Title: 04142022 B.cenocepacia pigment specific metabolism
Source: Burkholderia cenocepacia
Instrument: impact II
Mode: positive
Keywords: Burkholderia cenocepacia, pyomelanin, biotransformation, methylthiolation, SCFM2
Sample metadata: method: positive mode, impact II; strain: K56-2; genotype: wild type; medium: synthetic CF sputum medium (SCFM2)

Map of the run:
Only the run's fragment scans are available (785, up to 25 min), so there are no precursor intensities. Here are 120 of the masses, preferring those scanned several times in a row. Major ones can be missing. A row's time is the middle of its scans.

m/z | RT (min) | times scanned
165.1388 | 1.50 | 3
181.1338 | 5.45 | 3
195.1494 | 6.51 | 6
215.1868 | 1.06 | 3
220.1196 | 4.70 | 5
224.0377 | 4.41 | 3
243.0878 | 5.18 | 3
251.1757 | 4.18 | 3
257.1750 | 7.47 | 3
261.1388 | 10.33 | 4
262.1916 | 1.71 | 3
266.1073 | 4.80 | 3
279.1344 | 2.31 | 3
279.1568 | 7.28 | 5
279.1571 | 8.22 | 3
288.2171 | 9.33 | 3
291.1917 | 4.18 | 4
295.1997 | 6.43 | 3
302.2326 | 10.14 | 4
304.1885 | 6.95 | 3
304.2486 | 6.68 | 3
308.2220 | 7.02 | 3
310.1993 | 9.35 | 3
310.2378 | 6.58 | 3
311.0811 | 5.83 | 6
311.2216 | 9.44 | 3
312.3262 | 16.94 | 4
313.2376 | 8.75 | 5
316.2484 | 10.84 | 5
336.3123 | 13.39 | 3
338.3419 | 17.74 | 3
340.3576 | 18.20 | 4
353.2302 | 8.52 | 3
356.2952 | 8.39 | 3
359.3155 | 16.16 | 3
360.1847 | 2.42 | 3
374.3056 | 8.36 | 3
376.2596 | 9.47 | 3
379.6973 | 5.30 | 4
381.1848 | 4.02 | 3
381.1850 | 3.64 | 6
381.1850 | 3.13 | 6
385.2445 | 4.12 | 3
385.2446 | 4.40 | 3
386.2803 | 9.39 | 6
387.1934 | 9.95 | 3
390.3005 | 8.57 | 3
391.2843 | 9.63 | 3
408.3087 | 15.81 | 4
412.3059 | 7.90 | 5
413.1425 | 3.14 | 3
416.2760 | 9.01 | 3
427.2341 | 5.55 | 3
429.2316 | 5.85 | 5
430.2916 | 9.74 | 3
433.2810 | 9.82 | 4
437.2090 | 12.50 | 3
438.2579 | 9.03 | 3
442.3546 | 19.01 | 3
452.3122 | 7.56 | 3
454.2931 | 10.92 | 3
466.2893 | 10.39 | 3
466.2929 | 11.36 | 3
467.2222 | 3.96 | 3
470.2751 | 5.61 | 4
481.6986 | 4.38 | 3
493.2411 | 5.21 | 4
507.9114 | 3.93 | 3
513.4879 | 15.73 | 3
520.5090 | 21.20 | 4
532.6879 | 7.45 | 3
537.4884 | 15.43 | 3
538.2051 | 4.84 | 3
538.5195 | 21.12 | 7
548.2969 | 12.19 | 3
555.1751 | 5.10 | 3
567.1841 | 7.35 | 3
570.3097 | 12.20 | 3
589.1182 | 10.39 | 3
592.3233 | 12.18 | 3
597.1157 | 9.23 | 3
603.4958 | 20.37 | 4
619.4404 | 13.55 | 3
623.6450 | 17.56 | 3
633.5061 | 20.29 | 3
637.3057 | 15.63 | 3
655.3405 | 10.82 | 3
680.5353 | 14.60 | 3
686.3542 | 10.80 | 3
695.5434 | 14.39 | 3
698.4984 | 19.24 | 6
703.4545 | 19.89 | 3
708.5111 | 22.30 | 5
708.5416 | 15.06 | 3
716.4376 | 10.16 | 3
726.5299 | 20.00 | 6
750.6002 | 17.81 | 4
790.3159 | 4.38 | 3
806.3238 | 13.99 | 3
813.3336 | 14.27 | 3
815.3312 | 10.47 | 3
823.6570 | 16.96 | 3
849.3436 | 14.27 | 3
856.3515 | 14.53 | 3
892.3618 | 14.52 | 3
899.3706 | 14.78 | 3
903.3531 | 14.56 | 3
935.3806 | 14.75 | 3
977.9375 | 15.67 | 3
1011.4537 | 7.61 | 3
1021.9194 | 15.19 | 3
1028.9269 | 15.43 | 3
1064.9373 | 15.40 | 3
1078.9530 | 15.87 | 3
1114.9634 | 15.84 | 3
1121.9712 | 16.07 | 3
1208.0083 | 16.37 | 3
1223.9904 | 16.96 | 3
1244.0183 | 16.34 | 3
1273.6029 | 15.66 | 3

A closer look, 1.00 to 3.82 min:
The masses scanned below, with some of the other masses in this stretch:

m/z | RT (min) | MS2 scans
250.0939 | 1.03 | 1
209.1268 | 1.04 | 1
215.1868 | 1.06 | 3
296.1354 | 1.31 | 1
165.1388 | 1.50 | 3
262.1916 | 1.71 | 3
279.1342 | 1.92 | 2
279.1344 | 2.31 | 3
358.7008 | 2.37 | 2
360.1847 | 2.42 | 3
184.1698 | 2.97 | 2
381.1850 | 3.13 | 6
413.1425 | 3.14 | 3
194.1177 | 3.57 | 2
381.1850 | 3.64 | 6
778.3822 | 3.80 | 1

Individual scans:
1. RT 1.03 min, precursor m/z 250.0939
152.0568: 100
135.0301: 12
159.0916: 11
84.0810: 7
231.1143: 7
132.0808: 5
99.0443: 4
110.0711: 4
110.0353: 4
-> Likely formula C10H11N5O3 ([M+H]+, ion C10H12N5O3+). (p = 0.98). Class: Imidazopyrimidines.
Structure candidates, most likely first: NC1=NC(=O)C2N=CN(C3C=CC(CO)O3)C2=N1 as [M+H]+ (0.19); C=C1OC(n2cnc3c(=O)[nH]c(N)nc32)CC1O as [M+H]+ (0.12); 2'-Deoxyguanosine, N=c1nc(O)c2ncn(C3CC(O)C(CO)O3)c2[nH]1 as [M+H-H2O]+ (0.06); C=C1CC(O)C(n2cnc3c(O)nc(=N)[nH]c32)O1 as [M+H]+ (in silico) (0.03); something else (0.60)

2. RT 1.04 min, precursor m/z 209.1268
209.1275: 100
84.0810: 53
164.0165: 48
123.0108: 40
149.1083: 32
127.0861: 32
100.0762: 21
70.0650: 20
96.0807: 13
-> By mass alone: 127.0861 C6H11N2O+, 100.0762 C5H10NO+, 96.0807 C6H10N+, 84.0810 C5H10N+, 70.0650 C4H8N+. Often a marker: 84.0810 (lysine or pipecolate immonium), 70.0650 (proline immonium); isomers are possible.

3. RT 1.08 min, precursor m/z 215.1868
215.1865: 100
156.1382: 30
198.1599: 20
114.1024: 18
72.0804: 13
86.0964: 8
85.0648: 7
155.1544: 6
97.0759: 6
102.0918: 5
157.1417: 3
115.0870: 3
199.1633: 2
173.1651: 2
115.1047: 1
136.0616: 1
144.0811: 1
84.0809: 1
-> Likely formula C10H22N4O ([M+H]+, ion C10H23N4O+). (p = 0.99).
Structure candidates for C10H22N4O [M+H]+, most likely first: CC(C)CC(=O)NCCCCNC(=N)N (in silico) (0.10); N-[4-(diaminomethylideneamino)butyl]pentanamide, CCCCC(=O)NCCCCNC(=N)N (in silico) (0.03); something else (0.87)

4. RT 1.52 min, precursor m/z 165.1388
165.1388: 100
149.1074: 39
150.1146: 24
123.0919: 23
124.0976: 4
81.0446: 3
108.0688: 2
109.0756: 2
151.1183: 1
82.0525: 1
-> Likely formula C10H16N2 ([M+H]+, ion C10H17N2+). (p = 0.93).
Structure candidates for C10H16N2 [M+H]+, most likely first: CC(C)c1cnc2n1CCCC2 (0.07); 2,5-Diisopropyl-pyrazine, CC(C)c1cnc(C(C)C)cn1 (0.04); something else (0.89)

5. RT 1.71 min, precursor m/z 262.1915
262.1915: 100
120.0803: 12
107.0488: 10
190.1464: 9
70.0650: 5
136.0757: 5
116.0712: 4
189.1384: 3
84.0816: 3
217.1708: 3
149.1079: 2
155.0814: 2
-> Losses from the precursor: CH3NO to 217.1708. By mass alone: 149.1079 C9H13N2+, 136.0757 C8H10NO+, 120.0803 C8H10N+, 107.0488 C7H7O+, 70.0650 C4H8N+. Often a marker: 136.0757 (tyrosine immonium), 120.0803 (phenylalanine immonium), 70.0650 (proline immonium); isomers are possible. Candidate ion formulas, none certain: C15H24N3O+ 0.85. The first would be C15H23N3O as [M+H]+.

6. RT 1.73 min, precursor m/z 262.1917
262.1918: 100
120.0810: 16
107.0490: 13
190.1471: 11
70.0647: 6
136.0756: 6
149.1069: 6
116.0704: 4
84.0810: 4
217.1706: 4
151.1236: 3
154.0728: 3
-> Losses from the precursor: CH3NO to 217.1706. By mass alone: 149.1069 C9H13N2+, 136.0756 C8H10NO+, 120.0810 C8H10N+, 107.0490 C7H7O+, 70.0647 C4H8N+. Often a marker: 136.0756 (tyrosine immonium), 120.0810 (phenylalanine immonium), 70.0647 (proline immonium); isomers are possible.

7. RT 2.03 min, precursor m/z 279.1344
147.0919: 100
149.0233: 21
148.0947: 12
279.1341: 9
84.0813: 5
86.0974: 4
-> Losses from the precursor: C5H8O4 to 147.0919. [M+H]+ of C14H18N2O4, probably alpha-ribazole, Cc1cc2ncn(C3OC(CO)C(O)C3O)c2cc1C. (p = 0.80). Class: Nucleoside and nucleotide analogues.
Structure candidates for C14H18N2O4 [M+H]+, most likely first: alpha-ribazole, Cc1cc2ncn(C3OC(CO)C(O)C3O)c2cc1C (0.80); something else (0.20)

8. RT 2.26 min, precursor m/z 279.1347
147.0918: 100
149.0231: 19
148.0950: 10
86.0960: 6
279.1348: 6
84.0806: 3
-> Losses from the precursor: C5H8O4 to 147.0918. [M+H]+ of C14H18N2O4, probably alpha-ribazole, Cc1cc2ncn(C3OC(CO)C(O)C3O)c2cc1C. (p = 0.80). Class: Nucleoside and nucleotide analogues.
Structure candidates for C14H18N2O4 [M+H]+, most likely first: alpha-ribazole, Cc1cc2ncn(C3OC(CO)C(O)C3O)c2cc1C (0.80); something else (0.20)

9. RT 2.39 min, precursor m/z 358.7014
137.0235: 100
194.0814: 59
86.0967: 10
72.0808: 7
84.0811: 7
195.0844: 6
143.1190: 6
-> By mass alone: 86.0967 C5H12N+, 84.0811 C5H10N+, 72.0808 C4H10N+.

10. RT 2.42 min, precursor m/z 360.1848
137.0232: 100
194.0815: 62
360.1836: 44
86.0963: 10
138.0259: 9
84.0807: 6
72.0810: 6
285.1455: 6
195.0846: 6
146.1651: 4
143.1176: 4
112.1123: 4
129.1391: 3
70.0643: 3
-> By mass alone: 86.0963 C5H12N+, 84.0807 C5H10N+, 72.0810 C4H10N+.

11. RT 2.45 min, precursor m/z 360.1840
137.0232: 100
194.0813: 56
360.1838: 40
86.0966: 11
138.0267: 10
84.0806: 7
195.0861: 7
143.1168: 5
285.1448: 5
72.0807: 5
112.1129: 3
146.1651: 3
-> By mass alone: 86.0966 C5H12N+, 84.0806 C5H10N+. Candidate ion formulas, none certain: C17H30NO5S+ 0.39.

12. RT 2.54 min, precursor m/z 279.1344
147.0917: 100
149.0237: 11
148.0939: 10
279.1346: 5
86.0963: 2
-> Losses from the precursor: C5H8O4 to 147.0917. [M+H]+ of C14H18N2O4, probably alpha-ribazole, Cc1cc2ncn(C3OC(CO)C(O)C3O)c2cc1C. (p = 0.80). Class: Nucleoside and nucleotide analogues.
Structure candidates for C14H18N2O4 [M+H]+, most likely first: alpha-ribazole, Cc1cc2ncn(C3OC(CO)C(O)C3O)c2cc1C (0.80); something else (0.20)

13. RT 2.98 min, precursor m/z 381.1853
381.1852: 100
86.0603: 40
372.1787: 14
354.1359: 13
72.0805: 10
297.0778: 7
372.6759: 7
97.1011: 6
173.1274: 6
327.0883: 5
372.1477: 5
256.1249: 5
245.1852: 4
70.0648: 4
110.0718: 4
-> By mass alone: 110.0718 C5H8N3+, 97.1011 C7H13+, 86.0603 C4H8NO+, 72.0805 C4H10N+, 70.0648 C4H8N+.

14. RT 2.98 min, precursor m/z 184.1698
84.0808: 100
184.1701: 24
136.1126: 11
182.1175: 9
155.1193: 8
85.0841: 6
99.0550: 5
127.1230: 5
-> Likely formula C11H21NO ([M+H]+, ion C11H22NO+). (p = 0.96)

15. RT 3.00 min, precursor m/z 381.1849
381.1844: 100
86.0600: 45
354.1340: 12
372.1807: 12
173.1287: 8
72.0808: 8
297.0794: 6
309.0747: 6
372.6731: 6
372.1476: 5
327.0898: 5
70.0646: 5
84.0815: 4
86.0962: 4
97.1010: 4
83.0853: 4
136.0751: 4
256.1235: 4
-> By mass alone: 173.1287 C8H17N2O2+, 97.1010 C7H13+, 86.0962 C5H12N+, 86.0600 C4H8NO+, 72.0808 C4H10N+.

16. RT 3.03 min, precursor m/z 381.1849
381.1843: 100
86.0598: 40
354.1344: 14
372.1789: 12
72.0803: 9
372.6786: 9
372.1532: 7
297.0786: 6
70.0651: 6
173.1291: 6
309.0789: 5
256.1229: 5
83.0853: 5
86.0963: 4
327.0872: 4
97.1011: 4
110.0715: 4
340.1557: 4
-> By mass alone: 86.0963 C5H12N+, 86.0598 C4H8NO+, 83.0853 C6H11+, 72.0803 C4H10N+, 70.0651 C4H8N+.

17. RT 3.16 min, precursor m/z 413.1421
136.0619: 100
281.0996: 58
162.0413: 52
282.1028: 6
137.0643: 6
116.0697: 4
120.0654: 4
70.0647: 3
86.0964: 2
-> Level 3: C15H20N6O8 | [M+H]+ | N6-Threonylcarbamoyladenosine or isomer | CC(O)C(NC(=O)Nc1ncnc2c1ncn2C1OC(CO)C(O)C1O)C(=O)O. (Nucleosides, nucleotides, and analogues > Purine nucleosides)

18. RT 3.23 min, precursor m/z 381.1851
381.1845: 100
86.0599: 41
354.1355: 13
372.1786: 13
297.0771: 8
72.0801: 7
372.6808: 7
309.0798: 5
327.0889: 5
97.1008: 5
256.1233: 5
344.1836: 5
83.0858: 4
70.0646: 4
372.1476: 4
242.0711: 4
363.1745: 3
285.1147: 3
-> By mass alone: 97.1008 C7H13+, 86.0599 C4H8NO+, 83.0858 C6H11+.

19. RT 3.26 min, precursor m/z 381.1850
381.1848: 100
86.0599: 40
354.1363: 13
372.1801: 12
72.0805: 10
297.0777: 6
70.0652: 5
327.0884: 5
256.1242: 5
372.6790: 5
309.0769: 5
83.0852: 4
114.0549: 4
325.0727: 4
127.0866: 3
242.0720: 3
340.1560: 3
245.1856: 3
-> By mass alone: 114.0549 C5H8NO2+, 86.0599 C4H8NO+, 83.0852 C6H11+, 72.0805 C4H10N+, 70.0652 C4H8N+.

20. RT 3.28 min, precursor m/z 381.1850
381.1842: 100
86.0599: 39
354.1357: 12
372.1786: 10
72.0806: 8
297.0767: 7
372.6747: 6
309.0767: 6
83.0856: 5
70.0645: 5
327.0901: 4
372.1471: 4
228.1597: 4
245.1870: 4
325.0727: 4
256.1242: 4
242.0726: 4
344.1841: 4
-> By mass alone: 86.0599 C4H8NO+, 83.0856 C6H11+, 72.0806 C4H10N+.

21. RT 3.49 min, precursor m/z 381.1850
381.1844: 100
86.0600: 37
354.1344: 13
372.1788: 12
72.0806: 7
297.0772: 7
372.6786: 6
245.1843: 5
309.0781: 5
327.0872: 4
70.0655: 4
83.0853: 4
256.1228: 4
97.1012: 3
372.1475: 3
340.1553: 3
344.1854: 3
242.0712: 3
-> By mass alone: 97.1012 C7H13+, 86.0600 C4H8NO+, 83.0853 C6H11+, 72.0806 C4H10N+, 70.0655 C4H8N+.

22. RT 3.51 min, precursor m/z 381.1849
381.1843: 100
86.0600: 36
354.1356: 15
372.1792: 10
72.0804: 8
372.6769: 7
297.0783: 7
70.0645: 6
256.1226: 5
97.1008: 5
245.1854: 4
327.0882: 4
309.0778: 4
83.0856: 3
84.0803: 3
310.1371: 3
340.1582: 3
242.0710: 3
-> By mass alone: 97.1008 C7H13+, 86.0600 C4H8NO+, 84.0803 C5H10N+, 83.0856 C6H11+, 72.0804 C4H10N+.

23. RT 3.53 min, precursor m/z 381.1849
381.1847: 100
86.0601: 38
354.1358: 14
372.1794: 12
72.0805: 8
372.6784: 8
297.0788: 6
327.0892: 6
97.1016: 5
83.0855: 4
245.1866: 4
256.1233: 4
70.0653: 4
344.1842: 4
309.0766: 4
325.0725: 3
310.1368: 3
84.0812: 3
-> By mass alone: 97.1016 C7H13+, 86.0601 C4H8NO+, 83.0855 C6H11+, 72.0805 C4H10N+, 70.0653 C4H8N+.

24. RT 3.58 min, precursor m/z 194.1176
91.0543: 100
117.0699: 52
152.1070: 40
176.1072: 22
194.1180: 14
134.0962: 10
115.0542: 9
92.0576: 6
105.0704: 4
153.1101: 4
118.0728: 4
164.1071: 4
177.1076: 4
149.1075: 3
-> Likely formula C11H15NO2 ([M+H]+, ion C11H16NO2+). (p = 0.96). Class: Benzene and substituted derivatives.
Structure candidates for C11H15NO2 [M+H]+, most likely first: N-(1-Hydroxy-3-phenylpropan-2-yl)acetamide, CC(=O)NC(CO)Cc1ccccc1 (0.50); something else (0.50)

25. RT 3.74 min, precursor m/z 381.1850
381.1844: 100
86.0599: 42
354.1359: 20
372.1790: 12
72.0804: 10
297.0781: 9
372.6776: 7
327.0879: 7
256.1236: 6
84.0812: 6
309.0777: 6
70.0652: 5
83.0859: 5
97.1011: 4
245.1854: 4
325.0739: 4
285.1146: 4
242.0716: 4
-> By mass alone: 86.0599 C4H8NO+, 84.0812 C5H10N+, 83.0859 C6H11+, 72.0804 C4H10N+, 70.0652 C4H8N+.

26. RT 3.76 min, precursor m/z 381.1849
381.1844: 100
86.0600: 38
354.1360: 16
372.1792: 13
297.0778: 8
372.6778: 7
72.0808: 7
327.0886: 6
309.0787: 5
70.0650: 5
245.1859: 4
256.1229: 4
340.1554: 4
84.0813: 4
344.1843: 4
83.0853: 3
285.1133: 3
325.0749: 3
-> By mass alone: 86.0600 C4H8NO+, 84.0813 C5H10N+, 83.0853 C6H11+, 72.0808 C4H10N+, 70.0650 C4H8N+.

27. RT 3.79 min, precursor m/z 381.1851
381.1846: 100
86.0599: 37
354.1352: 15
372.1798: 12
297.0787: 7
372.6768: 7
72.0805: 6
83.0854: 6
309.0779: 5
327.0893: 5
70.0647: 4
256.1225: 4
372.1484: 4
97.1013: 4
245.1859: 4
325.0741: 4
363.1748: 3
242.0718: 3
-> By mass alone: 97.1013 C7H13+, 86.0599 C4H8NO+, 83.0854 C6H11+, 72.0805 C4H10N+, 70.0647 C4H8N+.

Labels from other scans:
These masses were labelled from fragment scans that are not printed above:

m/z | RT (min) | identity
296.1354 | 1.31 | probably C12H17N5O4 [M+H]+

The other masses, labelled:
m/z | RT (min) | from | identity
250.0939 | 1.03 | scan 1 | probably C10H11N5O3 [M+H]+
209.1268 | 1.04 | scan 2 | unassigned
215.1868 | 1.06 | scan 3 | probably C10H22N4O [M+H]+
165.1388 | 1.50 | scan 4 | probably C10H16N2 [M+H]+
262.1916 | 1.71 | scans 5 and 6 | unassigned
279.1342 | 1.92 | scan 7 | likely alpha-ribazole, C14H18N2O4 [M+H]+
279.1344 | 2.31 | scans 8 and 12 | likely alpha-ribazole, C14H18N2O4 [M+H]+
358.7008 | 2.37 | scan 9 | unassigned
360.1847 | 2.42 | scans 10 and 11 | unassigned
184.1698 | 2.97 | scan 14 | probably C11H21NO [M+H]+
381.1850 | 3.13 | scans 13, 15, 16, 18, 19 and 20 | unassigned
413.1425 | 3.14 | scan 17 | tentatively N6-Threonylcarbamoyladenosine or an isomer, C15H20N6O8 [M+H]+
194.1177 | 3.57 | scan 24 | probably C11H15NO2 [M+H]+
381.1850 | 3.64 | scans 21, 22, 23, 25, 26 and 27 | unassigned
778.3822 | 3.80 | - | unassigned